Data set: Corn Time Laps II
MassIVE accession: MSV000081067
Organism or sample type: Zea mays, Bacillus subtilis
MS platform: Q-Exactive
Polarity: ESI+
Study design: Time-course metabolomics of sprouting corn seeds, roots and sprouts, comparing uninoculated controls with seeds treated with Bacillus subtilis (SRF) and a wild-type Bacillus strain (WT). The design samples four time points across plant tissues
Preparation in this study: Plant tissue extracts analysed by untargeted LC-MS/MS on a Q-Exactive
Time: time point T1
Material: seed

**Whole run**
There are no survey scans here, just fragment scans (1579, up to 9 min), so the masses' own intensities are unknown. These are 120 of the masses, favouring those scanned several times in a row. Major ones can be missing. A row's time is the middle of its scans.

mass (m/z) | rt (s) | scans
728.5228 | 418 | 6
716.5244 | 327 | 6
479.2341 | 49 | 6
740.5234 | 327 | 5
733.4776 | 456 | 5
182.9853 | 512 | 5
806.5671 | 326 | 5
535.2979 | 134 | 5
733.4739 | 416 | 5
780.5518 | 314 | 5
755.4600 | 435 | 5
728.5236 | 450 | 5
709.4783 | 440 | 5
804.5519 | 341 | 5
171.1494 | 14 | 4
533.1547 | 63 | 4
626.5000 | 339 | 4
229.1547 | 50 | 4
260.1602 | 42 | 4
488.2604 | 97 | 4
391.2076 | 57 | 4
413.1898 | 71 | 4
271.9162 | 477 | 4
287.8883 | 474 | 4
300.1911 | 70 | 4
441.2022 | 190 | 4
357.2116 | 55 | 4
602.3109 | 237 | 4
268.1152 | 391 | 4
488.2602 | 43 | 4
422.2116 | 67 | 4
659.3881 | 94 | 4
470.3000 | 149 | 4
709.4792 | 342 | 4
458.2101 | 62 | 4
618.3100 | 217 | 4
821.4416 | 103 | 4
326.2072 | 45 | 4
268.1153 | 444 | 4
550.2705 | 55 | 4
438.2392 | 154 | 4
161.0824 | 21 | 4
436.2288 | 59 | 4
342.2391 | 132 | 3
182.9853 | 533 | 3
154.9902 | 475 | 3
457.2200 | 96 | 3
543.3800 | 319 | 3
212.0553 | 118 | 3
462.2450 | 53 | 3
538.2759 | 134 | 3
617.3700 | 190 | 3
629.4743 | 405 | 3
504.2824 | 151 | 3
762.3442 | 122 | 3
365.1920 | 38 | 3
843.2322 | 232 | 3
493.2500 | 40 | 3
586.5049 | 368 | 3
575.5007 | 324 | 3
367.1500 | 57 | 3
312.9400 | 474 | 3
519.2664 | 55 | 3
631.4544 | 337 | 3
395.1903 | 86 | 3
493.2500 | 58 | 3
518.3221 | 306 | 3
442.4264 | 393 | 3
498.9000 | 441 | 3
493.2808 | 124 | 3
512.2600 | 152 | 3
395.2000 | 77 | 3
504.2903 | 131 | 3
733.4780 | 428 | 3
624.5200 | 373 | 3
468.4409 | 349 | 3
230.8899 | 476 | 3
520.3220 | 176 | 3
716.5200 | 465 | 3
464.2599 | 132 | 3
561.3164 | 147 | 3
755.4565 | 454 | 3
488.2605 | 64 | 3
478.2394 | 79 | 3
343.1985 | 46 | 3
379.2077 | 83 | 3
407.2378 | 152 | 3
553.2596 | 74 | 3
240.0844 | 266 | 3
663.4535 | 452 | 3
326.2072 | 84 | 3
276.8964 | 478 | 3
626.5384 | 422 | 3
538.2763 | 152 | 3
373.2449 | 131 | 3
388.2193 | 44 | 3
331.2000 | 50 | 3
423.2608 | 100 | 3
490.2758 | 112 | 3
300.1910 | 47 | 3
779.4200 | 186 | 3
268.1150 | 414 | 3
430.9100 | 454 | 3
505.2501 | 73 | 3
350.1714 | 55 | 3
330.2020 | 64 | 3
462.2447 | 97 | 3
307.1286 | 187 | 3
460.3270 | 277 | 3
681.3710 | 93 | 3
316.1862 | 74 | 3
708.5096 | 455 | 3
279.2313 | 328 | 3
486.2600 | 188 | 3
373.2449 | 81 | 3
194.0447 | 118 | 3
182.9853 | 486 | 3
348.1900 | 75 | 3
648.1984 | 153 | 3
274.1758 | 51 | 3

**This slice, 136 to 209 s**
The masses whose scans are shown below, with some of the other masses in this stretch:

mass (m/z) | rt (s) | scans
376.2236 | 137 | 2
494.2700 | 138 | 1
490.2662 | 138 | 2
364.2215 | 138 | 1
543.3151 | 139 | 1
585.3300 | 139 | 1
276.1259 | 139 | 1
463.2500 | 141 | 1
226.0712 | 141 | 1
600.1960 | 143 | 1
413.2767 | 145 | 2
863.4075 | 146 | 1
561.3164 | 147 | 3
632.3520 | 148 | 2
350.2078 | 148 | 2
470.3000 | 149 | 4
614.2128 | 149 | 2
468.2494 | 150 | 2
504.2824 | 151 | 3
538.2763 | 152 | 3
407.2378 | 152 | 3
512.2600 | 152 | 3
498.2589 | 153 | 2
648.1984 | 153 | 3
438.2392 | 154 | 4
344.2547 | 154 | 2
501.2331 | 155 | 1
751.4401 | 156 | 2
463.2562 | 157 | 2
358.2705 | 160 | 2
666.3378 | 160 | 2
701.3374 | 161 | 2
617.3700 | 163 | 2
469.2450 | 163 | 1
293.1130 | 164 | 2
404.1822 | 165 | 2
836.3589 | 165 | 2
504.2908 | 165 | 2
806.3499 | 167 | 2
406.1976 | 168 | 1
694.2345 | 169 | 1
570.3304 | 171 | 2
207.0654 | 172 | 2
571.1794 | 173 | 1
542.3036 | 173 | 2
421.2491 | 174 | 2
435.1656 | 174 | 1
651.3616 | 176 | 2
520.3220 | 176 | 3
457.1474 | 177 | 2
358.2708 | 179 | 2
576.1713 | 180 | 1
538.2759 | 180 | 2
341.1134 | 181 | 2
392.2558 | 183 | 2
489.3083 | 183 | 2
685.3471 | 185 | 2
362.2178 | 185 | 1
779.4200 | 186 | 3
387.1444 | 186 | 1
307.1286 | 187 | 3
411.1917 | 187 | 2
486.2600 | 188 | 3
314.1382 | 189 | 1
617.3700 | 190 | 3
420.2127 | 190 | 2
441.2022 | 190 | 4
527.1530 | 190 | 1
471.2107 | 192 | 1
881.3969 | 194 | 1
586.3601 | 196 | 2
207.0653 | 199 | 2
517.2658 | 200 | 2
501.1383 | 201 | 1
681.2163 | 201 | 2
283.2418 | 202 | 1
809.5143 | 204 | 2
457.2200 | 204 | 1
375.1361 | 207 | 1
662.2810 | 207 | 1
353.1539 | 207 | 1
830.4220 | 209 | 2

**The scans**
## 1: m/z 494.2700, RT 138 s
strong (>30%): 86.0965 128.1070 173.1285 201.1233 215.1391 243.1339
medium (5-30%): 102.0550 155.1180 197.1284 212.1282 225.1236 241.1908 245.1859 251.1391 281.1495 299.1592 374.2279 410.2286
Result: C21H40N3O10+; most likely C21H39N3O10 as [M+H]+. No structure assigned. Confidence 0.85.
Peak formulas, by exact mass: 86.0965 = C5H12N+; 102.0550 = C4H8NO2+; 128.1070 = C7H14NO+; 155.1180 = C8H15N2O+; 173.1285 = C8H17N2O2+; 197.1284 = C10H17N2O2+; 201.1233 = C9H17N2O3+; 212.1282 = C11H18NO3+; 215.1391 = C10H19N2O3+; 225.1236 = C11H17N2O3+; 241.1908 = C13H25N2O2+; 243.1339 = C11H19N2O4+; 245.1859 = C12H25N2O3+; 251.1391 = C13H19N2O3+; 299.1592 = C14H23N2O5+; 374.2279 = C17H32N3O6+; 410.2286 = C20H32N3O6+

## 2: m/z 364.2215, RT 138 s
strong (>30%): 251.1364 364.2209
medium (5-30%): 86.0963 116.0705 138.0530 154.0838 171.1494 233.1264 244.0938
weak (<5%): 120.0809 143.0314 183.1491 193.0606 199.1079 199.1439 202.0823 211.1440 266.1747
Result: Tentatively diprotin A, CCC(C)C(N)C(=O)N1CCCC1C(=O)NC(C(=O)O)C(C)CC or a related isomer (C17H31N3O4, [M+Na]+). Confidence 0.57.
Peak formulas, by exact mass: 86.0963 = C5H12N+; 116.0705 = C5H10NO2+; 120.0809 = C8H10N+; 138.0530 = C5H9NNaO2+; 154.0838 = C6H13NNaO2+; 171.1494 = C9H19N2O+; 199.1439 = C10H19N2O2+; 202.0823 = C7H12N3O4+; 233.1264 = C11H18N2NaO2+; 251.1364 = C11H20N2NaO3+; 364.2209 = C17H31N3NaO4+ (precursor)
Possible structures for C17H31N3O4 [M+Na]+ (probability): diprotin A, CCC(C)C(N)C(=O)N1CCCC1C(=O)NC(C(=O)O)C(C)CC: 0.18; not listed: 0.82

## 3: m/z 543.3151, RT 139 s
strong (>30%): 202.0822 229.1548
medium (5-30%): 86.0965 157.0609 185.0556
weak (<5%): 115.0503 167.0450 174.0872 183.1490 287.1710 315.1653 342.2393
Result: C24H43N6O8+; most likely C24H42N6O8 as [M+H]+. No structure assigned. Confidence 0.78.
Peak formulas, by exact mass: 86.0965 = C5H12N+; 157.0609 = C6H9N2O3+; 185.0556 = C7H9N2O4+; 202.0822 = C7H12N3O4+; 229.1548 = C11H21N2O3+; 315.1653 = C13H23N4O5+

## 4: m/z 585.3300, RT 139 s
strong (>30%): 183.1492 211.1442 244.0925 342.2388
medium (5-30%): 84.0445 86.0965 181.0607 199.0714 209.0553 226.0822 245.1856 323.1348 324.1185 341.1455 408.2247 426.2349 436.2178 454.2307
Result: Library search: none. No confident formula. Fragments with one fitting formula: 86.0965 C5H12N+, 84.0445 C4H6NO+.

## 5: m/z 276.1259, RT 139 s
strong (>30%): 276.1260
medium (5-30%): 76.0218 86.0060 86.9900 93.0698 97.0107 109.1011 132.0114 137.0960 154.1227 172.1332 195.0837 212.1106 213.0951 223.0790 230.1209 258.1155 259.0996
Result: Tentatively 2-(7-carboxyheptyl)-1,3-thiazolidine-4-carboxylic acid, O=C(O)CCCCCCCC1NC(C(=O)O)CS1 (C12H21NO4S, [M+H]+). Confidence 0.68. Likely class: Carboxylic acids and derivatives.
Peak formulas, by exact mass: 76.0218 = C2H6NS+; 86.0060 = C3H4NS+; 86.9900 = C3H3OS+; 93.0698 = C7H9+; 97.0107 = C5H5S+; 109.1011 = C8H13+; 132.0114 = C4H6NO2S+; 137.0960 = C9H13O+; 154.1227 = C9H16NO+; 172.1332 = C9H18NO2+; 195.0837 = C11H15OS+; 212.1106 = C11H18NOS+; 213.0951 = C11H17O2S+; 223.0790 = C12H15O2S+; 230.1209 = C11H20NO2S+; 258.1155 = C12H20NO3S+; 259.0996 = C12H19O4S+; 276.1260 = C12H22NO4S+ (precursor)
Possible structures for C12H21NO4S [M+H]+ (probability): 2-(7-carboxyheptyl)-1,3-thiazolidine-4-carboxylic acid, O=C(O)CCCCCCCC1NC(C(=O)O)CS1: 0.68; not listed: 0.32

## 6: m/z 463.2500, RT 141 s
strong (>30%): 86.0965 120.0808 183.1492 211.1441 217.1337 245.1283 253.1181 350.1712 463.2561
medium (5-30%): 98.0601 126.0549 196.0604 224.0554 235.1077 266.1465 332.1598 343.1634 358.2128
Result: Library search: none. No confident formula. Fragments with one fitting formula: 120.0808 C8H10N+, 98.0601 C5H8NO+, 86.0965 C5H12N+.

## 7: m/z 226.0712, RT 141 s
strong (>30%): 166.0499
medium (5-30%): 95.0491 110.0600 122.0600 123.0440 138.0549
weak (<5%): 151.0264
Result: Tentatively HDMBOA, COc1ccc2c(c1)OC(O)C(=O)N2OC (C10H11NO5, [M+H]+). Confidence 0.66.
Peak formulas, by exact mass: 95.0491 = C6H7O+; 110.0600 = C6H8NO+; 122.0600 = C7H8NO+; 123.0440 = C7H7O2+; 138.0549 = C7H8NO2+; 166.0499 = C8H8NO3+
Possible structures for C10H11NO5 [M+H]+ (probability): HDMBOA, COc1ccc2c(c1)OC(O)C(=O)N2OC: 0.66; 4-hydroxy-2,7-dimethoxy-1,4-benzoxazin-3-one, COc1ccc2c(c1)OC(OC)C(=O)N2O: 0.04; COC(=O)C(=O)Nc1cc(OC)ccc1O (in silico): 0.03; not listed: 0.27

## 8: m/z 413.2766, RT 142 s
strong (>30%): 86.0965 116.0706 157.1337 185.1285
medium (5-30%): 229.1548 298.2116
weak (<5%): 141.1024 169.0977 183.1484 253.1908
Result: Tentatively CCC(C)C(N)C(=O)NC(CC(C)C)C(=O)NC(C)C(=O)N1CCCC1C(=O)O or a related isomer (C20H36N4O5, [M+H]+). Confidence 0.52. Likely class: Polypeptides.
Peak formulas, by exact mass: 86.0965 = C5H12N+; 116.0706 = C5H10NO2+; 157.1337 = C8H17N2O+; 185.1285 = C9H17N2O2+; 229.1548 = C11H21N2O3+; 253.1908 = C14H25N2O2+; 298.2116 = C15H28N3O3+

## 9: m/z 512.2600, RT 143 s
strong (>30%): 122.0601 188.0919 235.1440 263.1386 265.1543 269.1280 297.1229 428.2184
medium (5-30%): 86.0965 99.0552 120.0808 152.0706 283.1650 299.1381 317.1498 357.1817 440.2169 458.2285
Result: C24H38N3O9+; most likely C24H37N3O9 as [M+H]+. No structure assigned. A better scan would help confirm this. Confidence 0.78.
Peak formulas, by exact mass: 86.0965 = C5H12N+; 99.0552 = C4H7N2O+; 120.0808 = C8H10N+; 122.0601 = C7H8NO+; 152.0706 = C8H10NO2+; 188.0919 = C8H14NO4+; 235.1440 = C13H19N2O2+; 263.1386 = C14H19N2O3+; 265.1543 = C14H21N2O3+; 269.1280 = C16H17N2O2+; 283.1650 = C14H23N2O4+; 317.1498 = C17H21N2O4+; 428.2184 = C23H30N3O5+; 440.2169 = C24H30N3O5+; 458.2285 = C24H32N3O6+

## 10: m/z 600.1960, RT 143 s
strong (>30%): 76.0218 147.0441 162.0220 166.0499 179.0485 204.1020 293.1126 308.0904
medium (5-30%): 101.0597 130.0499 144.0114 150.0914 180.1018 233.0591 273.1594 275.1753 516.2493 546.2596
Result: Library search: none. No confident formula. Fragments with one fitting formula: 150.0914 C9H12NO+, 130.0499 C5H8NO3+, 101.0597 C5H9O2+.

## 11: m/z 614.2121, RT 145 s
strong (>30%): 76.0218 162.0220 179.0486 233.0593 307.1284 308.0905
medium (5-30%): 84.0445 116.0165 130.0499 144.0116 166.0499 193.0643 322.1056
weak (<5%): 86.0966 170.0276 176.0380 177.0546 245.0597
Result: Ion formula probably C25H36N5O11S+. Confidence 0.56. Likely class: Carboxylic acids and derivatives.
Peak formulas, by exact mass: 76.0218 = C2H6NS+; 84.0445 = C4H6NO+; 86.0966 = C5H12N+; 116.0165 = C4H6NOS+; 130.0499 = C5H8NO3+; 144.0116 = C5H6NO2S+; 162.0220 = C5H8NO3S+; 166.0499 = C8H8NO3+; 170.0276 = C7H8NO2S+; 176.0380 = C6H10NO3S+; 177.0546 = C10H9O3+; 307.1284 = C15H19N2O5+; 322.1056 = C11H20N3O6S+

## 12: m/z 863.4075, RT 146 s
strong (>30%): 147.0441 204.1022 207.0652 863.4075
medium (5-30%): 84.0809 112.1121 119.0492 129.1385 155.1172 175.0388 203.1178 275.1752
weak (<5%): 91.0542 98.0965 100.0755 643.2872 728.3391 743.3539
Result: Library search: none. No confident formula. Fragments with one fitting formula: 129.1385 C7H17N2+, 112.1121 C7H14N+, 84.0809 C5H10N+.

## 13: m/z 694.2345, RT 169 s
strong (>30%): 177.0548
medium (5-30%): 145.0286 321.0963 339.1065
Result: C32H40NO16+; most likely C32H36O16 as [M+NH4]+. No structure assigned. Confidence 0.93.
Peak formulas, by exact mass: 145.0286 = C9H5O2+; 177.0548 = C10H9O3+; 321.0963 = C16H17O7+; 339.1065 = C16H19O8+

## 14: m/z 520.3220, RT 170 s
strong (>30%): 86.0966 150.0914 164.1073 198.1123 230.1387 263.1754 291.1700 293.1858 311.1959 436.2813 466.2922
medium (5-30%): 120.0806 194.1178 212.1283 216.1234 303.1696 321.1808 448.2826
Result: Ion formula C24H46N3O9+; adduct and structure open. Another ion of the same compound would help confirm this. Confidence 0.92.
Peak formulas, by exact mass: 86.0966 = C5H12N+; 120.0806 = C8H10N+; 150.0914 = C9H12NO+; 164.1073 = C10H14NO+; 194.1178 = C11H16NO2+; 198.1123 = C10H16NO3+; 212.1283 = C11H18NO3+; 216.1234 = C10H18NO4+; 230.1387 = C11H20NO4+; 263.1754 = C15H23N2O2+; 311.1959 = C16H27N2O4+; 436.2813 = C23H38N3O5+; 448.2826 = C24H38N3O5+; 466.2922 = C24H40N3O6+

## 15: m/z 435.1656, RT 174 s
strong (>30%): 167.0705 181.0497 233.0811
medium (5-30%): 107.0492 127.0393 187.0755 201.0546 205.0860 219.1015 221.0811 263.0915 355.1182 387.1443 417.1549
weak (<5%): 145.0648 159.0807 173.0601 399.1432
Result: C22H27O9+; most likely C22H26O9 as [M+H]+. No structure assigned. Confidence 0.98.
Peak formulas, by exact mass: 107.0492 = C7H7O+; 127.0393 = C6H7O3+; 145.0648 = C10H9O+; 159.0807 = C11H11O+; 167.0705 = C9H11O3+; 173.0601 = C11H9O2+; 181.0497 = C9H9O4+; 187.0755 = C12H11O2+; 201.0546 = C12H9O3+; 205.0860 = C12H13O3+; 219.1015 = C13H15O3+; 221.0811 = C12H13O4+; 233.0811 = C13H13O4+; 263.0915 = C14H15O5+; 355.1182 = C20H19O6+; 387.1443 = C21H23O7+; 399.1432 = C22H23O7+; 417.1549 = C22H25O8+
Possible structures for C22H26O9 [M+H]+ (probability): Ciwujiatone, COc1cc(C(=O)C2COC(c3cc(OC)c(O)c(OC)c3)C2CO)cc(OC)c1O: 0.45; COc1cc(C2OCC3C2COC3(O)c2cc(OC)c(O)c(OC)c2)cc(OC)c1O (in silico): 0.03; not listed: 0.52

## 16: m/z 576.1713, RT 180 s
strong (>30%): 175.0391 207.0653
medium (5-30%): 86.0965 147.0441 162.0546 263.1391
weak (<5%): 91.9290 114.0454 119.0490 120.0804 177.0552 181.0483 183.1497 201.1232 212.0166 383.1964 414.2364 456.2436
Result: C27H30NO13+; most likely C27H29NO13 as [M+H]+. No structure assigned. Confidence 0.88.
Peak formulas, by exact mass: 86.0965 = C5H12N+; 119.0490 = C8H7O+; 147.0441 = C9H7O2+; 162.0546 = C9H8NO2+; 175.0391 = C10H7O3+; 207.0653 = C11H11O4+

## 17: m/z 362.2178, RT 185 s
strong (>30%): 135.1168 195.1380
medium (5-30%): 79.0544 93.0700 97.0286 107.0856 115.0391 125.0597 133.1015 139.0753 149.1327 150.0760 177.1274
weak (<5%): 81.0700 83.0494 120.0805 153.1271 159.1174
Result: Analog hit: 2-[2-[(Z)-pent-2-enyl]-3-[3,4,5-trihydroxy-6-(hydroxymethyl)oxan-2-yl]oxycyclopentyl]acetic acid | CCC=CCC1C(CC(=O)O)CCC1OC1OC(CO)C(O)C(O)C1O | [M+NH4]+ | delta -30.0106 | -CH2O. 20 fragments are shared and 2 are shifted. That gives C17H28O7 ([M+NH4]+). The scaffold is a hypothesis.
Peak formulas, by exact mass: 79.0544 = C6H7+; 81.0700 = C6H9+; 83.0494 = C5H7O+; 93.0700 = C7H9+; 97.0286 = C5H5O2+; 107.0856 = C8H11+; 115.0391 = C5H7O3+; 125.0597 = C7H9O2+; 133.1015 = C10H13+; 135.1168 = C10H15+; 139.0753 = C8H11O2+; 149.1327 = C11H17+; 153.1271 = C10H17O+; 159.1174 = C12H15+; 177.1274 = C12H17O+; 195.1380 = C12H19O2+

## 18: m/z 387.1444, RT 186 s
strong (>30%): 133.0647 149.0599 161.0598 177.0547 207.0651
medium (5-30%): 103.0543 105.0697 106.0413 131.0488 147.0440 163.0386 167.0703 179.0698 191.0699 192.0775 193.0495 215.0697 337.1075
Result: Ion formula C21H23O7+; adduct and structure open. Confidence 1.00.
Peak formulas, by exact mass: 103.0543 = C8H7+; 105.0697 = C8H9+; 131.0488 = C9H7O+; 133.0647 = C9H9O+; 147.0440 = C9H7O2+; 149.0599 = C9H9O2+; 161.0598 = C10H9O2+; 163.0386 = C9H7O3+; 167.0703 = C9H11O3+; 177.0547 = C10H9O3+; 179.0698 = C10H11O3+; 191.0699 = C11H11O3+; 192.0775 = C11H12O3+•; 193.0495 = C10H9O4+; 207.0651 = C11H11O4+; 215.0697 = C13H11O3+; 337.1075 = C20H17O5+

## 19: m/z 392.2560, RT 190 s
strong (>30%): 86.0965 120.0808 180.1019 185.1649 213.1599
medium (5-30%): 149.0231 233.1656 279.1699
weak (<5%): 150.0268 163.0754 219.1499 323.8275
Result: C21H34N3O4+; most likely C21H33N3O4 as [M+H]+. No structure assigned. Confidence 1.00. Likely class: Polypeptides.
Peak formulas, by exact mass: 86.0965 = C5H12N+; 120.0808 = C8H10N+; 149.0231 = C8H5O3+; 180.1019 = C10H14NO2+; 185.1649 = C10H21N2O+; 213.1599 = C11H21N2O2+; 233.1656 = C14H21N2O+; 279.1699 = C15H23N2O3+

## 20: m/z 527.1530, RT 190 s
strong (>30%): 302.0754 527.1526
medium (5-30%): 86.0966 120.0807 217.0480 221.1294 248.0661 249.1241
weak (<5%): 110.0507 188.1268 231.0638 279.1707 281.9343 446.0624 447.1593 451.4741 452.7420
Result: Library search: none. No confident formula. Fragments with one fitting formula: 120.0807 C8H10N+, 86.0966 C5H12N+.

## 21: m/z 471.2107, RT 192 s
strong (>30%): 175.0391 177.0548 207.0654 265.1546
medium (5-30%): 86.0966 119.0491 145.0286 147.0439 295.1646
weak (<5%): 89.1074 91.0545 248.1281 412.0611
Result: C25H31N2O7+; most likely C25H30N2O7 as [M+H]+. No structure assigned. Confidence 1.00.
Peak formulas, by exact mass: 86.0966 = C5H12N+; 119.0491 = C8H7O+; 145.0286 = C9H5O2+; 147.0439 = C9H7O2+; 175.0391 = C10H7O3+; 177.0548 = C10H9O3+; 207.0654 = C11H11O4+; 248.1281 = C14H18NO3+; 265.1546 = C14H21N2O3+; 295.1646 = C15H23N2O4+
Possible structures for C25H30N2O7 [M+H]+ (probability): COc1cc(C=CC(=O)NCCCCNC(=O)C=Cc2cc(OC)c(O)c(OC)c2)ccc1O (in silico): 0.16; COc1cc(C=CC(=O)N(CCCCN)C(=O)C=Cc2cc(OC)c(O)c(OC)c2)ccc1O (in silico): 0.03; not listed: 0.81

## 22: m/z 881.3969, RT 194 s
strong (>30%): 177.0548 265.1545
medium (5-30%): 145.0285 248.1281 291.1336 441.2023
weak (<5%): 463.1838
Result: Ion formula C48H57N4O12+; adduct and structure open. Confidence 0.97. Likely class: Cinnamic acids and derivatives.
Peak formulas, by exact mass: 145.0285 = C9H5O2+; 177.0548 = C10H9O3+; 248.1281 = C14H18NO3+; 265.1545 = C14H21N2O3+; 291.1336 = C15H19N2O4+; 441.2023 = C24H29N2O6+

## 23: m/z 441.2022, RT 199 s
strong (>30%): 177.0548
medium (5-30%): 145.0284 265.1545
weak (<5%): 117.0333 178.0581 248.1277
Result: Level 2: Diferuloyl putrescine | C24H28N2O6 | [M+H]+ | COc1cc(C=CC(=O)NCCCCNC(=O)C=Cc2ccc(O)c(OC)c2)ccc1O.
Peak formulas, by exact mass: 117.0333 = C8H5O+; 145.0284 = C9H5O2+; 177.0548 = C10H9O3+ feruloyl acylium; 248.1277 = C14H18NO3+ (*CCCCNC(=O)C=Cc1ccc(O)c(OC)c1); 265.1545 = C14H21N2O3+ (*NCCCCNC(=O)C=Cc1ccc(O)c(OC)c1)

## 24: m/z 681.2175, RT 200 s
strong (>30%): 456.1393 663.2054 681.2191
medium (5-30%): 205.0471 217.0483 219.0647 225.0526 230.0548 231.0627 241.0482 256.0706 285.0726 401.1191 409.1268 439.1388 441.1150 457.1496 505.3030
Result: C33H38NaO14+; most likely C33H38O14 as [M+Na]+. No structure assigned. Confidence 0.97.
Peak formulas, by exact mass: 205.0471 = C9H10NaO4+; 217.0483 = C10H10NaO4+; 219.0647 = C12H11O4+; 225.0526 = C12H10NaO3+; 230.0548 = C11H11NaO4+•; 231.0627 = C11H12NaO4+; 241.0482 = C12H10NaO4+; 256.0706 = C13H13NaO4+•; 285.0726 = C14H14NaO5+; 401.1191 = C19H22NaO8+; 439.1388 = C24H23O8+; 441.1150 = C21H22NaO9+; 457.1496 = C24H25O9+; 663.2054 = C33H36NaO13+; 681.2191 = C33H38NaO14+ (precursor)

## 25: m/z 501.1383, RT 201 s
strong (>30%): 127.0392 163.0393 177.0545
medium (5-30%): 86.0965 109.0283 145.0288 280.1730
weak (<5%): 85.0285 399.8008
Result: Ion formula probably C25H25O11+. Confidence 0.73.
Peak formulas, by exact mass: 85.0285 = C4H5O2+; 109.0283 = C6H5O2+; 127.0392 = C6H7O3+; 145.0288 = C9H5O2+; 163.0393 = C9H7O3+; 177.0545 = C10H9O3+

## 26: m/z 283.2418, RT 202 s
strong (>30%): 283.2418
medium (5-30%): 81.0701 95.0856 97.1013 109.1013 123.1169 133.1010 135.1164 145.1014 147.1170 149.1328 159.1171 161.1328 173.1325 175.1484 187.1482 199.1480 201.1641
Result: Ion formula C21H31+; adduct and structure open. Confidence 0.95.
Peak formulas, by exact mass: 81.0701 = C6H9+; 95.0856 = C7H11+; 97.1013 = C7H13+; 109.1013 = C8H13+; 123.1169 = C9H15+; 133.1010 = C10H13+; 135.1164 = C10H15+; 145.1014 = C11H13+; 147.1170 = C11H15+; 149.1328 = C11H17+; 159.1171 = C12H15+; 161.1328 = C12H17+; 173.1325 = C13H17+; 175.1484 = C13H19+; 187.1482 = C14H19+; 199.1480 = C15H19+; 201.1641 = C15H21+; 283.2418 = C21H31+ (precursor)
Possible structures for C21H34O2 [M+H-2H2O]+ (probability): C=CC1CCC2C3C(O)CC4CC(O)CCC4(C)C3CCC12C: 0.16; C=CC1CCC2C3CCC4CC(O)CCC4(C)C3CC(O)C12C: 0.09; not listed: 0.75

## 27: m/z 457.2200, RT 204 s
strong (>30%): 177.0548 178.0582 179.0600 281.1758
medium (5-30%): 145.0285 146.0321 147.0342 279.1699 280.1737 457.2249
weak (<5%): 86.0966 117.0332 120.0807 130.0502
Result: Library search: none. No confident formula.

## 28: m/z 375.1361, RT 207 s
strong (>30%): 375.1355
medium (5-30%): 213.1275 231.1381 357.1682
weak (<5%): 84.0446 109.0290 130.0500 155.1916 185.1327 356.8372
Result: C17H24N2NaO4S+; most likely C17H24N2O4S as [M+Na]+. No structure assigned. Confidence 0.88. Likely class: Carboxylic acids and derivatives. Another ion of the same compound would help confirm this.
Peak formulas, by exact mass: 84.0446 = C4H6NO+; 109.0290 = C6H5O2+; 130.0500 = C5H8NO3+; 185.1327 = C14H17+; 231.1381 = C15H19O2+; 375.1355 = C17H24N2NaO4S+ (precursor)

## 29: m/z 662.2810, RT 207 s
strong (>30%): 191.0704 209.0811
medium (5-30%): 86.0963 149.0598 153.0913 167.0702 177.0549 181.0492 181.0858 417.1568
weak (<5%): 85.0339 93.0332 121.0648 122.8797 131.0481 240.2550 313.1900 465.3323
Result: C33H44NO13+; most likely C33H40O13 as [M+NH4]+. No structure assigned. Confidence 0.96.
Peak formulas, by exact mass: 93.0332 = C6H5O+; 121.0648 = C8H9O+; 149.0598 = C9H9O2+; 153.0913 = C9H13O2+; 167.0702 = C9H11O3+; 177.0549 = C10H9O3+; 181.0492 = C9H9O4+; 181.0858 = C10H13O3+; 191.0704 = C11H11O3+; 209.0811 = C11H13O4+

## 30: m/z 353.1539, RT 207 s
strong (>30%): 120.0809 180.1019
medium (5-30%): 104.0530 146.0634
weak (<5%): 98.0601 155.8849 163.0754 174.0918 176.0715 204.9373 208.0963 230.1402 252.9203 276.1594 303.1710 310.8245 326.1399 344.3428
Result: Appears at about the same time as scan 28, and together they fit one molecule, C17H24N2O4S, as [M+Na]+ there and [M+H]+ here. So this ion is probably C17H25N2O4S+.
Peak formulas, by exact mass: 98.0601 = C5H8NO+; 104.0530 = C4H10NS+; 120.0809 = C8H10N+; 146.0634 = C6H12NOS+; 180.1019 = C10H14NO2+
Possible structures for C17H24N2O4S [M+H]+ (probability): COC(=O)C(Cc1ccccc1)NC(=O)C(CCSC)NC(C)=O (in silico): 0.23; not listed: 0.77

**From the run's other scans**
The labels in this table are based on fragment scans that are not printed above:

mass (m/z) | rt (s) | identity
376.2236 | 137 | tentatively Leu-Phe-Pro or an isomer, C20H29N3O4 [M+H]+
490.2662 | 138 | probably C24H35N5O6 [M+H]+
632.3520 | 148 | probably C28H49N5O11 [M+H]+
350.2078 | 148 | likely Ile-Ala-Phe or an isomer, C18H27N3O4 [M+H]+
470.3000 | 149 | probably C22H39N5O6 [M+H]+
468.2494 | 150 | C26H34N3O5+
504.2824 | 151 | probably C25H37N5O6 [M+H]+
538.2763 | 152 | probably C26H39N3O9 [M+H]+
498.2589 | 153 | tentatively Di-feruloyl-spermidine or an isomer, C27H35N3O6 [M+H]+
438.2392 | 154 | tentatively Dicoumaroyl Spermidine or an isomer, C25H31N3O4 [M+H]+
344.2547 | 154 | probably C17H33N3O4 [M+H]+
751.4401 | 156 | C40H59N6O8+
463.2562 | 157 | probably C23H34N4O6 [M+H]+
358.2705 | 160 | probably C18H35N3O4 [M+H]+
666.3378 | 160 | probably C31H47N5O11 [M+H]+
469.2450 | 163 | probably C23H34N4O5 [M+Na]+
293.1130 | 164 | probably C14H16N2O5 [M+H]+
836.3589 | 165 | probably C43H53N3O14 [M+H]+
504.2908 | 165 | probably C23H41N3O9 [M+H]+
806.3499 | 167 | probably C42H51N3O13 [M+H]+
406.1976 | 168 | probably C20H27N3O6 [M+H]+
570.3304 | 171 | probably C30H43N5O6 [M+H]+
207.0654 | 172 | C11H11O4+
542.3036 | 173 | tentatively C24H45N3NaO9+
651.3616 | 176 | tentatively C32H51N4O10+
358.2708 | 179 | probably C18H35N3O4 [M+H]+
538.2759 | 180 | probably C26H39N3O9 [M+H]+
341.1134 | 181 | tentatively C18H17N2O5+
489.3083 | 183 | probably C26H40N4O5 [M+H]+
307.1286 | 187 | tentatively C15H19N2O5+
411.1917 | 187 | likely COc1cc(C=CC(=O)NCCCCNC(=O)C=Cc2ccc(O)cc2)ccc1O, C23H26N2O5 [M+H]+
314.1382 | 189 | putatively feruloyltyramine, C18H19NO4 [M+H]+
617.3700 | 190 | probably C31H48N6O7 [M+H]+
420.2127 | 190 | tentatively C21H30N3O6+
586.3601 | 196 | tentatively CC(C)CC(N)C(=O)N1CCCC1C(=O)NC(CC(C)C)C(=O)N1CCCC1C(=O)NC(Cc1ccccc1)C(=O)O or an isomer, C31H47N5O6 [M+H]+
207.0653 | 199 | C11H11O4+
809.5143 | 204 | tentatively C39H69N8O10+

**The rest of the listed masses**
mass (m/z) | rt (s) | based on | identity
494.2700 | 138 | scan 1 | probably C21H39N3O10 [M+H]+
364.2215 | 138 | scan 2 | tentatively diprotin A or an isomer, C17H31N3O4 [M+Na]+
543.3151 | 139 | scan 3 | probably C24H42N6O8 [M+H]+
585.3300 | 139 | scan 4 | no label
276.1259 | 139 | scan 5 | tentatively 2-(7-carboxyheptyl)-1,3-thiazolidine-4-carboxylic acid, C12H21NO4S [M+H]+
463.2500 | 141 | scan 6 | no label
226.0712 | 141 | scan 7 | tentatively HDMBOA, C10H11NO5 [M+H]+
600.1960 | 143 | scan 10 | no label
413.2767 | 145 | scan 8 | tentatively CCC(C)C(N)C(=O)NC(CC(C)C)C(=O)NC(C)C(=O)N1CCCC1C(=O)O or an isomer, C20H36N4O5 [M+H]+
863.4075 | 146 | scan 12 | no label
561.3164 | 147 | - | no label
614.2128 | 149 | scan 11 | tentatively C25H36N5O11S+
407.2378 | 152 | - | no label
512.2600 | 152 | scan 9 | probably C24H37N3O9 [M+H]+
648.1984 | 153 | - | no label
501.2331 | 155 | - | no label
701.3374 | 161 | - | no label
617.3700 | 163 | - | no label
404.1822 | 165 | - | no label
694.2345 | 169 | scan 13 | probably C32H36O16 [M+NH4]+
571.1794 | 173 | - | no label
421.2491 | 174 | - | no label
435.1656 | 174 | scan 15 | probably C22H26O9 [M+H]+
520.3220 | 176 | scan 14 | probably C24H46N3O9+
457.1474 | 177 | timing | probably [M+Na]+ of the molecule that gives 435.1656 (C22H26O9)
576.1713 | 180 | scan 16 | probably C27H29NO13 [M+H]+
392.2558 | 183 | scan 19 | probably C21H33N3O4 [M+H]+
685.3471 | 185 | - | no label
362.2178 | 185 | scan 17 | probably C17H28O7 [M+NH4]+
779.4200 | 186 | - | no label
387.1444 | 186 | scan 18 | C21H23O7+
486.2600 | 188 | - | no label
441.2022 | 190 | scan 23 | putatively Diferuloyl putrescine, C24H28N2O6 [M+H]+
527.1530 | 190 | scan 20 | no label
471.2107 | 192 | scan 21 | probably C25H30N2O7 [M+H]+
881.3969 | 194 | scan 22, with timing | probably [2M+H]+ of the molecule that gives 441.2022 (putatively Diferuloyl putrescine)
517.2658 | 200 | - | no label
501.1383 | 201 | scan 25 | tentatively C25H25O11+
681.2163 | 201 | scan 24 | probably C33H38O14 [M+Na]+
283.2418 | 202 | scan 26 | C21H31+
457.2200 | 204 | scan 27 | no label
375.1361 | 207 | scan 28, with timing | probably [M+Na]+ of the molecule that gives 353.1539 (C17H24N2O4S)
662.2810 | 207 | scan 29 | probably C33H40O13 [M+NH4]+
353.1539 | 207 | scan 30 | probably C17H24N2O4S [M+H]+
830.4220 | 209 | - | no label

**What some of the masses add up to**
- At 174 s, 2 masses probably come from one molecule, C22H26O9: 435.1656 [M+H]+ and 457.1474 [M+Na]+.
- At 190 s, 2 masses probably come from one molecule, putatively Diferuloyl putrescine (C24H28N2O6): 441.2022 [M+H]+ and 881.3969 [2M+H]+.
- At 207 s, 2 masses probably come from one molecule, C17H24N2O4S: 353.1539 [M+H]+ and 375.1361 [M+Na]+.